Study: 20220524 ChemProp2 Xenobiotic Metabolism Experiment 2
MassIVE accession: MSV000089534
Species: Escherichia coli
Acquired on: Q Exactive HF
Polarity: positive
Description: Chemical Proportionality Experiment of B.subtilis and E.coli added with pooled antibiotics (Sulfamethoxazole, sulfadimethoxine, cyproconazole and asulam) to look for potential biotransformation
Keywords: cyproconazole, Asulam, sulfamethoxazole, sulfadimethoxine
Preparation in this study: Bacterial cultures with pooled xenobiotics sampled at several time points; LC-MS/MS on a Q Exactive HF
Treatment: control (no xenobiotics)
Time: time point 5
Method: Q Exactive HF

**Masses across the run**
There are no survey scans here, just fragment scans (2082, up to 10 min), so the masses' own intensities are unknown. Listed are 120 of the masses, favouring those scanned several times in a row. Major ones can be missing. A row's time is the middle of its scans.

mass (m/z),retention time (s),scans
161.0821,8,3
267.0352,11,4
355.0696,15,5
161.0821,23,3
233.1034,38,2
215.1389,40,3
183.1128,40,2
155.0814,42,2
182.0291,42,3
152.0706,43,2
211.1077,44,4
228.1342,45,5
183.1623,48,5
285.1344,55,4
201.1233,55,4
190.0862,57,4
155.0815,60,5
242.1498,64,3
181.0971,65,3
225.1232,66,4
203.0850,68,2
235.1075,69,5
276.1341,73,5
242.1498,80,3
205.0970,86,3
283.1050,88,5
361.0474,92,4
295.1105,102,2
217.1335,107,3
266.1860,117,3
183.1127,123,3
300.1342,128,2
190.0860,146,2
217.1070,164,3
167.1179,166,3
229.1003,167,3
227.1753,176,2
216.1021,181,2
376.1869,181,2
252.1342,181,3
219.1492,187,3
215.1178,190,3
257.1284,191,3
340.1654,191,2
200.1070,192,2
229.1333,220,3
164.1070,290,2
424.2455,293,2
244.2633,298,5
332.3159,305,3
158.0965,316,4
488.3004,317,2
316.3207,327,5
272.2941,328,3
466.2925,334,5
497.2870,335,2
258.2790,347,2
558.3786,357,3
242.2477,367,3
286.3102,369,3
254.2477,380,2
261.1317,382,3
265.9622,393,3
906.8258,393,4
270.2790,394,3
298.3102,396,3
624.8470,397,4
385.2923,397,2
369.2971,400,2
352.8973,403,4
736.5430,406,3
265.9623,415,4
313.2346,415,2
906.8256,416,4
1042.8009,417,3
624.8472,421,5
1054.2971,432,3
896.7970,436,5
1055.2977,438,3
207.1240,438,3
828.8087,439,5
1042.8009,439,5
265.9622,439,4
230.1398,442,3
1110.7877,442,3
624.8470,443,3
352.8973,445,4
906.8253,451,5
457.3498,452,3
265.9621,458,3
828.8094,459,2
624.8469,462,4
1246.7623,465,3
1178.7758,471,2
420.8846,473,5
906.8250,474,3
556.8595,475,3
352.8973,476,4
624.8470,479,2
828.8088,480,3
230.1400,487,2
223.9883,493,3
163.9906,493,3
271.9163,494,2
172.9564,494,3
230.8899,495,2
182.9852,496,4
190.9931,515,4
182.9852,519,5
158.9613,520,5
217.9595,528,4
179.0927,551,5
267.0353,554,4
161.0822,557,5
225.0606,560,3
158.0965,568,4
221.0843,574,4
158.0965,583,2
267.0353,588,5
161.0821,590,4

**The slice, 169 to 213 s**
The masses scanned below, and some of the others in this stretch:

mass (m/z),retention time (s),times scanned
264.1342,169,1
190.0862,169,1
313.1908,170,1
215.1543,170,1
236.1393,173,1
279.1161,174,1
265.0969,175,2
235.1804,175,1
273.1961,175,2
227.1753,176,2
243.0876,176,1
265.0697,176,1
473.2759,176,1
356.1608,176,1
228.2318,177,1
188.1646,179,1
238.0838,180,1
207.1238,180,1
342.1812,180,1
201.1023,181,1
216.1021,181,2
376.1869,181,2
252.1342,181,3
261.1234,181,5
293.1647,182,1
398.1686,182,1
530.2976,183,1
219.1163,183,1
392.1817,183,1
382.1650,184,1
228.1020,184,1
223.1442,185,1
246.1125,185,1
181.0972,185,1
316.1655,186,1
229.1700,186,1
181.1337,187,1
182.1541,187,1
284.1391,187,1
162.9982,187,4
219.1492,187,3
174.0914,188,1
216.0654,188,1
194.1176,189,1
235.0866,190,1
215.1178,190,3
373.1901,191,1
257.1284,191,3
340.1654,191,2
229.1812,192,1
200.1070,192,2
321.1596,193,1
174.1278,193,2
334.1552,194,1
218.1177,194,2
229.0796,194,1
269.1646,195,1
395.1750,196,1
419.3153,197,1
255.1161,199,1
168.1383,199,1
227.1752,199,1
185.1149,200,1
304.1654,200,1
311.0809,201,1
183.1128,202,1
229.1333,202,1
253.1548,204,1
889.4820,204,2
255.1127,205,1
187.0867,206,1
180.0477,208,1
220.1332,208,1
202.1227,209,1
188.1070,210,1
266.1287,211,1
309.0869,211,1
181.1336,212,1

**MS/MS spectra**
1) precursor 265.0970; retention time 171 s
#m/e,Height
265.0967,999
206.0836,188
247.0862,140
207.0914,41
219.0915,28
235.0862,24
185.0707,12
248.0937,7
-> Likely Perlolyrine, OCc1ccc(-c2nccc3c2[nH]c2ccccc23)o1 (C16H12N2O2, [M+H]+).
Candidates for C16H12N2O2 [M+H]+, with the chance of each:
  Perlolyrine, OCc1ccc(-c2nccc3c2[nH]c2ccccc23)o1 0.74
  other 0.26
Fragment ions:
  185.0707 C11H9N2O+ (C5H4O lost)
  206.0836 C14H10N2+•
  207.0914 C14H11N2+ (C2H2O2 lost)
  219.0915 C15H11N2+ (CH2O2 lost)
  235.0862 C15H11N2O+ (CH2O lost)
  247.0862 C16H11N2O+ (H2O lost)
  265.0967 C16H13N2O2+ precursor

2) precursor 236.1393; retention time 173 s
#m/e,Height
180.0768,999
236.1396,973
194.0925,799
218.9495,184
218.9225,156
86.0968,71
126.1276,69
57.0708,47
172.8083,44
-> Tentative composition C12H18N3O2+.
Fragment ions:
  57.0708 C4H9+
  86.0968 C5H12N+
  126.1276 C8H16N+
  180.0768 C8H10N3O2+ (C4H8 lost)
  194.0925 C9H12N3O2+ (C3H6 lost)
  236.1396 C12H18N3O2+ precursor

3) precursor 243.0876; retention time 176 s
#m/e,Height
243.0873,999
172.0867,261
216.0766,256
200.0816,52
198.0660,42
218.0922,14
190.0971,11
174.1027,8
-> Putatively lumichrome (C12H10N4O2, [M+H]+): n1c2cc(C)c(C)cc2nc2c(=O)[nH]c(=O)[nH]c12 No standard was run, so an isomer is possible.
Fragment ions:
  172.0867 C10H10N3+ (C2HNO2 lost)
  198.0660 C11H8N3O+ (CH3NO lost)
  200.0816 C11H10N3O+ (HNCO lost)
  216.0766 C11H10N3O2+ (HCN lost)
  243.0873 C12H11N4O2+ precursor

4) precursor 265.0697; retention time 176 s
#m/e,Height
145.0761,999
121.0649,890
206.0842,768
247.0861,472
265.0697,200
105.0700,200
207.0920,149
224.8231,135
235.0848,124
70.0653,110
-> Elutes with scan 3, and the two masses fit one molecule, C12H10N4O2, as [M+H]+ there and [M+Na]+ here. Likely lumichrome, Cc1cc2nc3[nH]c(=O)[nH]c(=O)c3nc2cc1C (C12H10N4O2, [M+Na]+). Likely class: Pteridines and derivatives. Another ion of the same compound would help confirm this.
Fragment ions:
  105.0700 C8H9+
  121.0649 C8H9O+
  145.0761 C9H9N2+
  265.0697 C12H10N4NaO2+ precursor

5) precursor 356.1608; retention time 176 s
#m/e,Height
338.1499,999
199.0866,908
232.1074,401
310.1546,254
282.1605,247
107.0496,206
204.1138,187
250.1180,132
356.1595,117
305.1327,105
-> Ion C19H22N3O4+, likely [M+H]+ of C19H21N3O4; structure open.
Fragment ions:
  107.0496 C7H7O+
  199.0866 C12H11N2O+
  204.1138 C11H14N3O+
  232.1074 C12H14N3O2+
  250.1180 C12H16N3O3+
  282.1605 C17H20N3O+ (C2H2O3 lost)
  310.1546 C18H20N3O2+ (CH2O2 lost)
  338.1499 C19H20N3O3+ (H2O lost)
  356.1595 C19H22N3O4+ precursor

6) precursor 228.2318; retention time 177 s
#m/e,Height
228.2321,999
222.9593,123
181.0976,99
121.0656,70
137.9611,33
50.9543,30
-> The ion is C14H30NO+. A better scan would help confirm this.

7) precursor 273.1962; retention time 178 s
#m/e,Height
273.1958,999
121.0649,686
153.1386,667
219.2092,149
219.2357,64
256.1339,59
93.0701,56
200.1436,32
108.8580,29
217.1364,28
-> The ion is C17H25N2O+.
Fragment ions:
  93.0701 C7H9+
  121.0649 C8H9O+
  153.1386 C9H17N2+
  200.1436 C14H18N+ (C3H7NO lost)
  273.1958 C17H25N2O+ precursor

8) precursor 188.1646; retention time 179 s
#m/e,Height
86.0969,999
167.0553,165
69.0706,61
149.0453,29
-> Ion C10H22NO2+, likely [M+H]+ of C10H21NO2; structure open.
Fragment ions:
  69.0706 C5H9+
  86.0969 C5H12N+

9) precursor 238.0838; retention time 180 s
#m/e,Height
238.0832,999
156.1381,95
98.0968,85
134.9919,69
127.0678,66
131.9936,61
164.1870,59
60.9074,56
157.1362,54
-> The ion is C13H13NNaO2+. Another ion of the same compound would help confirm this.

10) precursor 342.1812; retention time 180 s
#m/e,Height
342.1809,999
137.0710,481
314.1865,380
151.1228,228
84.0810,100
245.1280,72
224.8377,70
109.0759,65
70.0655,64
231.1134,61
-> Tentative composition C19H24N3O3+.
Fragment ions:
  70.0655 C4H8N+
  84.0810 C5H10N+
  109.0759 C6H9N2+
  137.0710 C7H9N2O+
  151.1228 C9H15N2+
  231.1134 C13H15N2O2+
  245.1280 C14H17N2O2+ (C5H7NO lost)
  314.1865 C18H24N3O2+ (CO lost)
  342.1809 C19H24N3O3+ precursor

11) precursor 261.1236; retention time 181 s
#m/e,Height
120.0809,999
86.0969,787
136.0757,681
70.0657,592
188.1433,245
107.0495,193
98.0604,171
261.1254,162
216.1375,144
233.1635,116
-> Likely cyclo(tyrosyl-prolyl), O=C1NC(Cc2ccc(O)cc2)C(=O)N2CCCC12 or a close isomer (C14H16N2O3, [M+H]+). Likely class: Carboxylic acids and derivatives.
Fragment ions:
  70.0657 C4H8N+
  86.0969 C5H12N+
  98.0604 C5H8NO+
  107.0495 C7H7O+
  120.0809 C8H10N+
  136.0757 C8H10NO+
  261.1254 C14H17N2O3+ precursor

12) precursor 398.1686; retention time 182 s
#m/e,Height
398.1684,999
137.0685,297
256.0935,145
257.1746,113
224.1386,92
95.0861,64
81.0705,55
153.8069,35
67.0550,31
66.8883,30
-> Tentative composition C19H25N3NaO5+.
Fragment ions:
  67.0550 C5H7+
  81.0705 C6H9+
  95.0861 C7H11+
  137.0685 C5H10N2NaO+
  256.0935 C10H14N3O5+
  398.1684 C19H25N3NaO5+ precursor

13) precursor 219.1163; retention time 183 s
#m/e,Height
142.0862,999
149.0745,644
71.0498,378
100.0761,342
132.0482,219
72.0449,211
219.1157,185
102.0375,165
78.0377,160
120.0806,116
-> Ion C9H19N2O2S+, likely [M+H]+ of C9H18N2O2S; structure open. Likely class: Carboxylic acids and derivatives.
Candidates for C9H18N2O2S [M+H]+, with the chance of each:
  CC(C)C(=O)NCCC(=O)NCCS (in silico) 0.16
  N-[3-oxo-3-(2-sulfanylethylamino)propyl]butanamide, CCCC(=O)NCCC(=O)NCCS 0.08
  other 0.76
Fragment ions:
  71.0498 C4H7O+
  72.0449 C3H6NO+
  78.0377 C2H8NS+
  100.0761 C5H10NO+
  102.0375 C4H8NS+
  120.0806 C8H10N+
  132.0482 C5H10NOS+ (C4H9NO lost)
  142.0862 C7H12NO2+ (C2H7NS lost)
  149.0745 C5H13N2OS+ (C4H6O lost)
  219.1157 C9H19N2O2S+ precursor

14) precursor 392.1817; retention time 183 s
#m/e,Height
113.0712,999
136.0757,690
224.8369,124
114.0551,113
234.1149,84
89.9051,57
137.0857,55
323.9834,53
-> Tentative composition C19H26N3O6+.
Fragment ions:
  113.0712 C5H9N2O+
  114.0551 C5H8NO2+
  136.0757 C8H10NO+

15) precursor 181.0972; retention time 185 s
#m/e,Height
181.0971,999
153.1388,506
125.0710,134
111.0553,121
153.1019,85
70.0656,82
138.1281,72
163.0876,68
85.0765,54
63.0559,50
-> Tentative composition C9H13N2O2+.

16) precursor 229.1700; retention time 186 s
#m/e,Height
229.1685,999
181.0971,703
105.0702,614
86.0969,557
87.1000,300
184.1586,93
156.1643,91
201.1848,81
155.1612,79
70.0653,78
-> Fragments with one fitting formula: 105.0702 C8H9+, 86.0969 C5H12N+, 70.0653 C4H8N+. Possible markers: 86.0969 (leucine or isoleucine immonium). No formula scored well. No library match.

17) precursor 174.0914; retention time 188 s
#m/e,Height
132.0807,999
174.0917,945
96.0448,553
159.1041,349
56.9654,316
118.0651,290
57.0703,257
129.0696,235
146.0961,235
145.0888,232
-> The ion is C11H12NO+.
Fragment ions:
  96.0448 C5H6NO+ (C6H6 lost)
  118.0651 C8H8N+ (C3H4O lost)
  129.0696 C10H9+ (CH3NO lost)
  132.0807 C9H10N+ (C2H2O lost)
  145.0888 C10H11N+•
  146.0961 C10H12N+ (CO lost)
  174.0917 C11H12NO+ precursor

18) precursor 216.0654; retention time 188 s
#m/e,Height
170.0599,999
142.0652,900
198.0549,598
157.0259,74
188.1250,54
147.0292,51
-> Ion C12H10NO3+, likely [M+H]+ of C12H9NO3; structure open.
Fragment ions:
  142.0652 C10H8N+ (C2H2O3 lost)
  170.0599 C11H8NO+ (CH2O2 lost)
  198.0549 C12H8NO2+ (H2O lost)

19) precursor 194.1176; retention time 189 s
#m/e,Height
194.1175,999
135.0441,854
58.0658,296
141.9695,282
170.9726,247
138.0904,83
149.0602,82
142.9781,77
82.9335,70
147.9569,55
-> The ion is C11H16NO2+. A better scan would help confirm this.
Fragment ions:
  58.0658 C3H8N+
  135.0441 C8H7O2+ (C3H9N lost)
  138.0904 C8H12NO+ (C3H4O lost)
  149.0602 C9H9O2+ (C2H7N lost)
  194.1175 C11H16NO2+ precursor

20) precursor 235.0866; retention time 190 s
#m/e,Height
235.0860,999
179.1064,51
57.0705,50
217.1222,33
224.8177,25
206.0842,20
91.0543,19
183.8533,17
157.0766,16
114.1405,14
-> The ion is C15H11N2O+. A better scan would help confirm this.

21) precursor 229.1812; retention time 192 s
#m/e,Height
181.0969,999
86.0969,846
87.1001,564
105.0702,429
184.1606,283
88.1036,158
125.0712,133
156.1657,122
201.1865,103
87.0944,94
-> Neutral losses: CO to 201.1865, CH3NO to 184.1606. No formula scored well. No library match.

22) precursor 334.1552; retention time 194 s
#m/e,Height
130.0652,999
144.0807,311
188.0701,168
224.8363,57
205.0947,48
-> Tentatively O=C(O)C(Cc1c[nH]c2ccccc12)NCc1c[nH]c2ccccc12 (C20H19N3O2, [M+H]+). Likely class: Indoles and derivatives.
Candidates for C20H19N3O2 [M+H]+, with the chance of each:
  O=C(O)C(Cc1c[nH]c2ccccc12)NCc1c[nH]c2ccccc12 0.67
  other 0.33
Fragment ions:
  130.0652 C9H8N+
  144.0807 C10H10N+
  188.0701 C11H10NO2+

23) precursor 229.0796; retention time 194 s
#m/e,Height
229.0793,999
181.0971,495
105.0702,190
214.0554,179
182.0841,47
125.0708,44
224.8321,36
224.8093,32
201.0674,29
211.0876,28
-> No formula scored well. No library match.

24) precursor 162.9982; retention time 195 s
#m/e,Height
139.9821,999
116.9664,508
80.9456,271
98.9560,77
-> Reads as inorganic or metal-containing ion.

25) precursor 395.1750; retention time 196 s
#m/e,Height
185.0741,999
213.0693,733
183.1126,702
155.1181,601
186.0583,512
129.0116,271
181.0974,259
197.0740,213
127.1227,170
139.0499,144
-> Fragments with one fitting formula: 155.1181 C8H15N2O+, 139.0499 C6H7N2O2+, 127.1227 C7H15N2+. No formula scored well. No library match.

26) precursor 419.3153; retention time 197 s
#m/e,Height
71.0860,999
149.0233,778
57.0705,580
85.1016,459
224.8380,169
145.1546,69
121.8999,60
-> Ion C26H43O4+, likely [M+H]+ of C26H42O4; structure open.
Fragment ions:
  57.0705 C4H9+
  71.0860 C5H11+
  85.1016 C6H13+
  149.0233 C8H5O3+

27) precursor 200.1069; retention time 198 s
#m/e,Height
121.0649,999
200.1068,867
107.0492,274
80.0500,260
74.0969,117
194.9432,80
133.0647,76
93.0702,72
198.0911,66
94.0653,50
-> The ion is C13H14NO+.
Fragment ions:
  80.0500 C5H6N+
  93.0702 C7H9+
  94.0653 C6H8N+
  107.0492 C7H7O+ (C6H7N lost)
  121.0649 C8H9O+ (C5H5N lost)
  133.0647 C9H9O+ (C4H5N lost)
  200.1068 C13H14NO+ precursor

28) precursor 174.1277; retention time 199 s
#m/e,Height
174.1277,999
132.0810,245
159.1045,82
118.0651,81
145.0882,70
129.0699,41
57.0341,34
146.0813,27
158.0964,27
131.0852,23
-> Likely 2,2,4-Trimethyl-1,2-dihydroquinoline, CC1=CC(C)(C)Nc2ccccc21 (C12H15N, [M+H]+).
Candidates for C12H15N [M+H]+, with the chance of each:
  2,2,4-Trimethyl-1,2-dihydroquinoline, CC1=CC(C)(C)Nc2ccccc21 0.74
  other 0.26
Fragment ions:
  118.0651 C8H8N+ (C4H8 lost)
  129.0699 C10H9+ (C2H7N lost)
  131.0852 C10H11+ (C2H5N lost)
  132.0810 C9H10N+ (C3H6 lost)
  145.0882 C10H11N+•
  158.0964 C11H12N+ (CH4 lost)
  159.1045 C11H13N+•
  174.1277 C12H16N+ precursor

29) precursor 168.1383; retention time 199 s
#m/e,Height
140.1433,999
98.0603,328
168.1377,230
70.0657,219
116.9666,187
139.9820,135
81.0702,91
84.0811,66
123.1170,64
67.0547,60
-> The ion is C10H18NO+.
Fragment ions:
  67.0547 C5H7+
  70.0657 C4H8N+ (C6H10O lost)
  81.0702 C6H9+ (C4H9NO lost)
  84.0811 C5H10N+ (C5H8O lost)
  98.0603 C5H8NO+ (C5H10 lost)
  123.1170 C9H15+ (CH3NO lost)
  140.1433 C9H18N+ (CO lost)
  168.1377 C10H18NO+ precursor

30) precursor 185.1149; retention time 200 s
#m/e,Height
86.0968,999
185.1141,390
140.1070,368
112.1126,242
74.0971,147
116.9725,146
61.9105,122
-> Fragments with one fitting formula: 140.1070 C8H14NO+, 112.1126 C7H14N+. No formula scored well. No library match.

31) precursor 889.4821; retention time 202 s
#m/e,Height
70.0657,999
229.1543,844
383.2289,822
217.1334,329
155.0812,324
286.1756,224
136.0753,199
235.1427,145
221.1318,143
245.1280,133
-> Tentatively CCC(C)C(NC(=O)C1CCCN1C(=O)CNC(=O)C1CCCN1C(=O)C(Cc1ccccc1)NC(=O)C1CCCN1C(=O)C(Cc1ccc(O)cc1)NC(=O)C(N)C(C)C)C(=O)O or a related isomer (C46H64N8O10, [M+H]+). Likely class: Carboxylic acids and derivatives.
Candidates for C46H64N8O10 [M+H]+, with the chance of each:
  CCC(C)C(NC(=O)C1CCCN1C(=O)CNC(=O)C1CCCN1C(=O)C(Cc1ccccc1)NC(=O)C1CCCN1C(=O)C(Cc1ccc(O)cc1)NC(=O)C(N)C(C)C)C(=O)O 0.23
  CCC(C)C(NC(=O)C1CCCN1C(=O)CNC(=O)C1CCCN1C(=O)C(Cc1ccccc1)NC(=O)C1CCCN1C(=O)C(NC(=O)C(N)Cc1ccc(O)cc1)C(C)C)C(=O)O (in silico) 0.03
  other 0.74
Fragment ions:
  70.0657 C4H8N+
  136.0753 C8H10NO+
  155.0812 C7H11N2O2+
  217.1334 C13H17N2O+
  221.1318 C17H17+
  229.1543 C11H21N2O3+
  235.1427 C11H17N5O+•
  245.1280 C14H17N2O2+
  286.1756 C13H24N3O4+

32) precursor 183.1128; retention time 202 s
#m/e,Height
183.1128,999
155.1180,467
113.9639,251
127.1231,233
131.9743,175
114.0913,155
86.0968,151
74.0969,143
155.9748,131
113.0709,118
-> Tentative composition C9H15N2O2+. The call may need more than this one scan.
Candidates for C9H14N2O2 [M+H]+, with the chance of each:
  Cyclo(dehydroala-Leu), C=C1NC(=O)C(CC(C)C)NC1=O 0.16
  Cyclo-(dehydroAla-Ile), C=C1NC(=O)C(C(C)CC)NC1=O 0.03
  other 0.81
Fragment ions:
  74.0969 C4H12N+
  86.0968 C5H12N+ (C4H3NO2 lost)
  113.0709 C5H9N2O+ (C4H6O lost)
  114.0913 C6H12NO+ (C3H3NO lost)
  127.1231 C7H15N2+ (C2O2 lost)
  155.1180 C8H15N2O+ (CO lost)
  183.1128 C9H15N2O2+ precursor

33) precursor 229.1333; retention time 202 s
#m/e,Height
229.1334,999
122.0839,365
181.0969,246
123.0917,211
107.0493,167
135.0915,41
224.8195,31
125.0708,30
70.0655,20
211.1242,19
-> Ion C14H17N2O+, likely [M+H]+ of C14H16N2O; structure open.
Candidates for C14H16N2O [M+H]+, with the chance of each:
  2-(3,6-dimethylpyrazin-2-yl)-1-phenylethanol, Cc1cnc(C)c(CC(O)c2ccccc2)n1 0.11
  other 0.89
Fragment ions:
  70.0655 C4H8N+
  107.0493 C7H7O+
  122.0839 C7H10N2+•
  123.0917 C7H11N2+
  125.0708 C6H9N2O+
  135.0915 C8H11N2+ (C6H6O lost)
  229.1334 C14H17N2O+ precursor

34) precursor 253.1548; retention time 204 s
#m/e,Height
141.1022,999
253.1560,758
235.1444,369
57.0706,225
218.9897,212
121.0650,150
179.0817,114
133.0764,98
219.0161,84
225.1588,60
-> Ion C13H21N2O3+, likely [M+H]+ of C13H20N2O3; structure open.
Candidates for C13H20N2O3 [M+H]+, with the chance of each:
  CC(C)(C)c1cc(NC(=O)C2CCOCC2)no1 (in silico) 0.15
  CC1C(=O)N(c2cc(C(C)(C)C)on2)C(O)C1C 0.06
  other 0.79
Fragment ions:
  57.0706 C4H9+
  121.0650 C8H9O+
  133.0764 C8H9N2+
  141.1022 C7H13N2O+
  179.0817 C9H11N2O2+ (C4H10O lost)
  235.1444 C13H19N2O2+ (H2O lost)
  253.1560 C13H21N2O3+ precursor

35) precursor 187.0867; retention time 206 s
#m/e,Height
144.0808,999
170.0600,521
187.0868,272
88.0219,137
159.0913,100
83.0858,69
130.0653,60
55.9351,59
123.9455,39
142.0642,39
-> Ion C11H11N2O+, likely [M+H]+ of C11H10N2O; structure open.
Candidates for C11H10N2O [M+H]+, with the chance of each:
  3,9-dihydro-2H-pyrido[3,4-b]indol-1-ol, OC1=c2[nH]c3ccccc3c2=CCN1 0.22
  1,2,4,9-tetrahydropyrido[3,4-b]indol-3-one, O=C1Cc2c([nH]c3ccccc23)CN1 0.03
  other 0.75
Fragment ions:
  130.0653 C9H8N+ (C2H3NO lost)
  144.0808 C10H10N+ (HNCO lost)
  159.0913 C10H11N2+ (CO lost)
  170.0600 C11H8NO+ (NH3 lost)
  187.0868 C11H11N2O+ precursor

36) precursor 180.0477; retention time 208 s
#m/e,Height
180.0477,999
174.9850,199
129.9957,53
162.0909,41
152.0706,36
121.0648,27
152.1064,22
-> Tentative composition C9H10NOS+.

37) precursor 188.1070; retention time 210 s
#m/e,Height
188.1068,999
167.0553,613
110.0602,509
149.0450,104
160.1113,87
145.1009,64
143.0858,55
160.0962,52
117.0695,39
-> The ion is C12H14NO+. A better scan would help confirm this.

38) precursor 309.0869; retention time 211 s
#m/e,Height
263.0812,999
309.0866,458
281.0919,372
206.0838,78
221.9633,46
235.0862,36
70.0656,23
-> Likely Flazin, O=C(O)c1cc2c([nH]c3ccccc32)c(-c2ccc(CO)o2)n1 (C17H12N2O4, [M+H]+).
Candidates for C17H12N2O4 [M+H]+, with the chance of each:
  Flazin, O=C(O)c1cc2c([nH]c3ccccc32)c(-c2ccc(CO)o2)n1 0.76
  other 0.24
Fragment ions:
  263.0812 C16H11N2O2+ (CH2O2 lost)
  281.0919 C16H13N2O3+ (CO lost)
  309.0866 C17H13N2O4+ precursor

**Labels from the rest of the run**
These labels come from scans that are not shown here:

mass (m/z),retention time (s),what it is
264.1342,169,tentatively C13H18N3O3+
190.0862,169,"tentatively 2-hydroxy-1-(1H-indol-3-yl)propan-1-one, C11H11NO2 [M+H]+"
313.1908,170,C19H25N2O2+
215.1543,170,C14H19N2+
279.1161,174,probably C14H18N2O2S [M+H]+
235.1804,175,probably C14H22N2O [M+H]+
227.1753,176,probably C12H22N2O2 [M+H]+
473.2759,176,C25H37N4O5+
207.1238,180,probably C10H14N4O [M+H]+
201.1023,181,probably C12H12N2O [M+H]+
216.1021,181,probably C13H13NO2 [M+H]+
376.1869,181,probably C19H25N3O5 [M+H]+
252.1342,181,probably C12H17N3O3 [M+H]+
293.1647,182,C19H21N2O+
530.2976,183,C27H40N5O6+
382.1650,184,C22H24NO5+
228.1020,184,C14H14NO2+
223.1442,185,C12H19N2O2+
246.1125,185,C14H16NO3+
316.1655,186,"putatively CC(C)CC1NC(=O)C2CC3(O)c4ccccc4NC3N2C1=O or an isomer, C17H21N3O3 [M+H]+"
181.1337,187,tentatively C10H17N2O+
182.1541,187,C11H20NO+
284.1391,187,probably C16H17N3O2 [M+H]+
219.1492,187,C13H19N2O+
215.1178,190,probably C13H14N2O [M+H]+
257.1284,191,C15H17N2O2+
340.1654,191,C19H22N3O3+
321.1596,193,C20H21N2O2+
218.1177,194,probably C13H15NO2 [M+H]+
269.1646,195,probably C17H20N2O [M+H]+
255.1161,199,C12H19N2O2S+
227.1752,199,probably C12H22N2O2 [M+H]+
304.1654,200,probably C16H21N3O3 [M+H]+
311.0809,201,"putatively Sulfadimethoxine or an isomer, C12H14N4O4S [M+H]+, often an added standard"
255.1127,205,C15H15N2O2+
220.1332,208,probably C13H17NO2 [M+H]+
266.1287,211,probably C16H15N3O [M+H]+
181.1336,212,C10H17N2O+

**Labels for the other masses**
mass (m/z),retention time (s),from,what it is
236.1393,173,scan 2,tentatively C12H18N3O2+
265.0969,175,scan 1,"likely Perlolyrine, C16H12N2O2 [M+H]+"
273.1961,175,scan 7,C17H25N2O+
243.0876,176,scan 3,"putatively lumichrome, C12H10N4O2 [M+H]+"
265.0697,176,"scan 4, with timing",probably [M+Na]+ of the molecule that gives 243.0876 (putatively lumichrome)
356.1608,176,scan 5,probably C19H21N3O4 [M+H]+
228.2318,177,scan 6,probably C14H30NO+
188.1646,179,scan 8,probably C10H21NO2 [M+H]+
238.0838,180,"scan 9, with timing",probably [M+Na]+ of the molecule that gives 216.1021 (C13H13NO2)
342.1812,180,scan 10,tentatively C19H24N3O3+
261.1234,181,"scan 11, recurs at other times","likely cyclo(tyrosyl-prolyl) or an isomer, C14H16N2O3 [M+H]+ (perhaps background, or a peak's tail)"
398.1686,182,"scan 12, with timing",probably [M+Na]+ of the molecule that gives 376.1869 (C19H25N3O5)
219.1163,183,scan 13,probably C9H18N2O2S [M+H]+
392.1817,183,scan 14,tentatively C19H26N3O6+
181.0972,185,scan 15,tentatively C9H13N2O2+
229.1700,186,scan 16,unassigned
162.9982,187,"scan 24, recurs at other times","probably an inorganic or metal-containing ion (perhaps background, or a peak's tail)"
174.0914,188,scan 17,C11H12NO+
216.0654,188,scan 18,probably C12H9NO3 [M+H]+
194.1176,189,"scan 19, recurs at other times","probably C11H16NO2+ (perhaps background, or a peak's tail)"
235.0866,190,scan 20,probably C15H11N2O+
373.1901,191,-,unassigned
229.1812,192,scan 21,unassigned
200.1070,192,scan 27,C13H14NO+
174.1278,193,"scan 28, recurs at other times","likely 2,2,4-Trimethyl-1,2-dihydroquinoline, C12H15N [M+H]+, usually a lab contaminant (perhaps background, or a peak's tail)"
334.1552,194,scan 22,"tentatively O=C(O)C(Cc1c[nH]c2ccccc12)NCc1c[nH]c2ccccc12, C20H19N3O2 [M+H]+"
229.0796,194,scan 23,unassigned
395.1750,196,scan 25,unassigned
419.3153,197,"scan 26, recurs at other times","probably C26H42O4 [M+H]+ (perhaps background, or a peak's tail)"
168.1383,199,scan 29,C10H18NO+
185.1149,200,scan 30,unassigned
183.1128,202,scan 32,tentatively C9H15N2O2+
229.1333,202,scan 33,probably C14H16N2O [M+H]+
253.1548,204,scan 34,probably C13H20N2O3 [M+H]+
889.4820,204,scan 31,"tentatively CCC(C)C(NC(=O)C1CCCN1C(=O)CNC(=O)C1CCCN1C(=O)C(Cc1ccccc1)NC(=O)C1CCCN1C(=O)C(Cc1ccc(O)cc1)NC(=O)C(N)C(C)C)C(=O)O or an isomer, C46H64N8O10 [M+H]+"
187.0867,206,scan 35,probably C11H10N2O [M+H]+
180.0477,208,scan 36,tentatively C9H10NOS+
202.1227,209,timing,probably [M+H-H2O]+ of the molecule that gives 220.1332 (C13H17NO2)
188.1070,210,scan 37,probably C12H14NO+
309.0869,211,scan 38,"likely Flazin, C17H12N2O4 [M+H]+"

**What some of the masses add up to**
- At 176 s, 2 masses probably come from one molecule, putatively lumichrome (C12H10N4O2): 243.0876 [M+H]+ and 265.0697 [M+Na]+.
- At 181 s, 2 masses probably come from one molecule, C13H13NO2: 216.1021 [M+H]+ and 238.0838 [M+Na]+.
- At 181 s, 2 masses probably come from one molecule, C19H25N3O5: 376.1869 [M+H]+ and 398.1686 [M+Na]+.
- At 208 s, 2 masses probably come from one molecule, C13H17NO2: 220.1332 [M+H]+ and 202.1227 [M+H-H2O]+.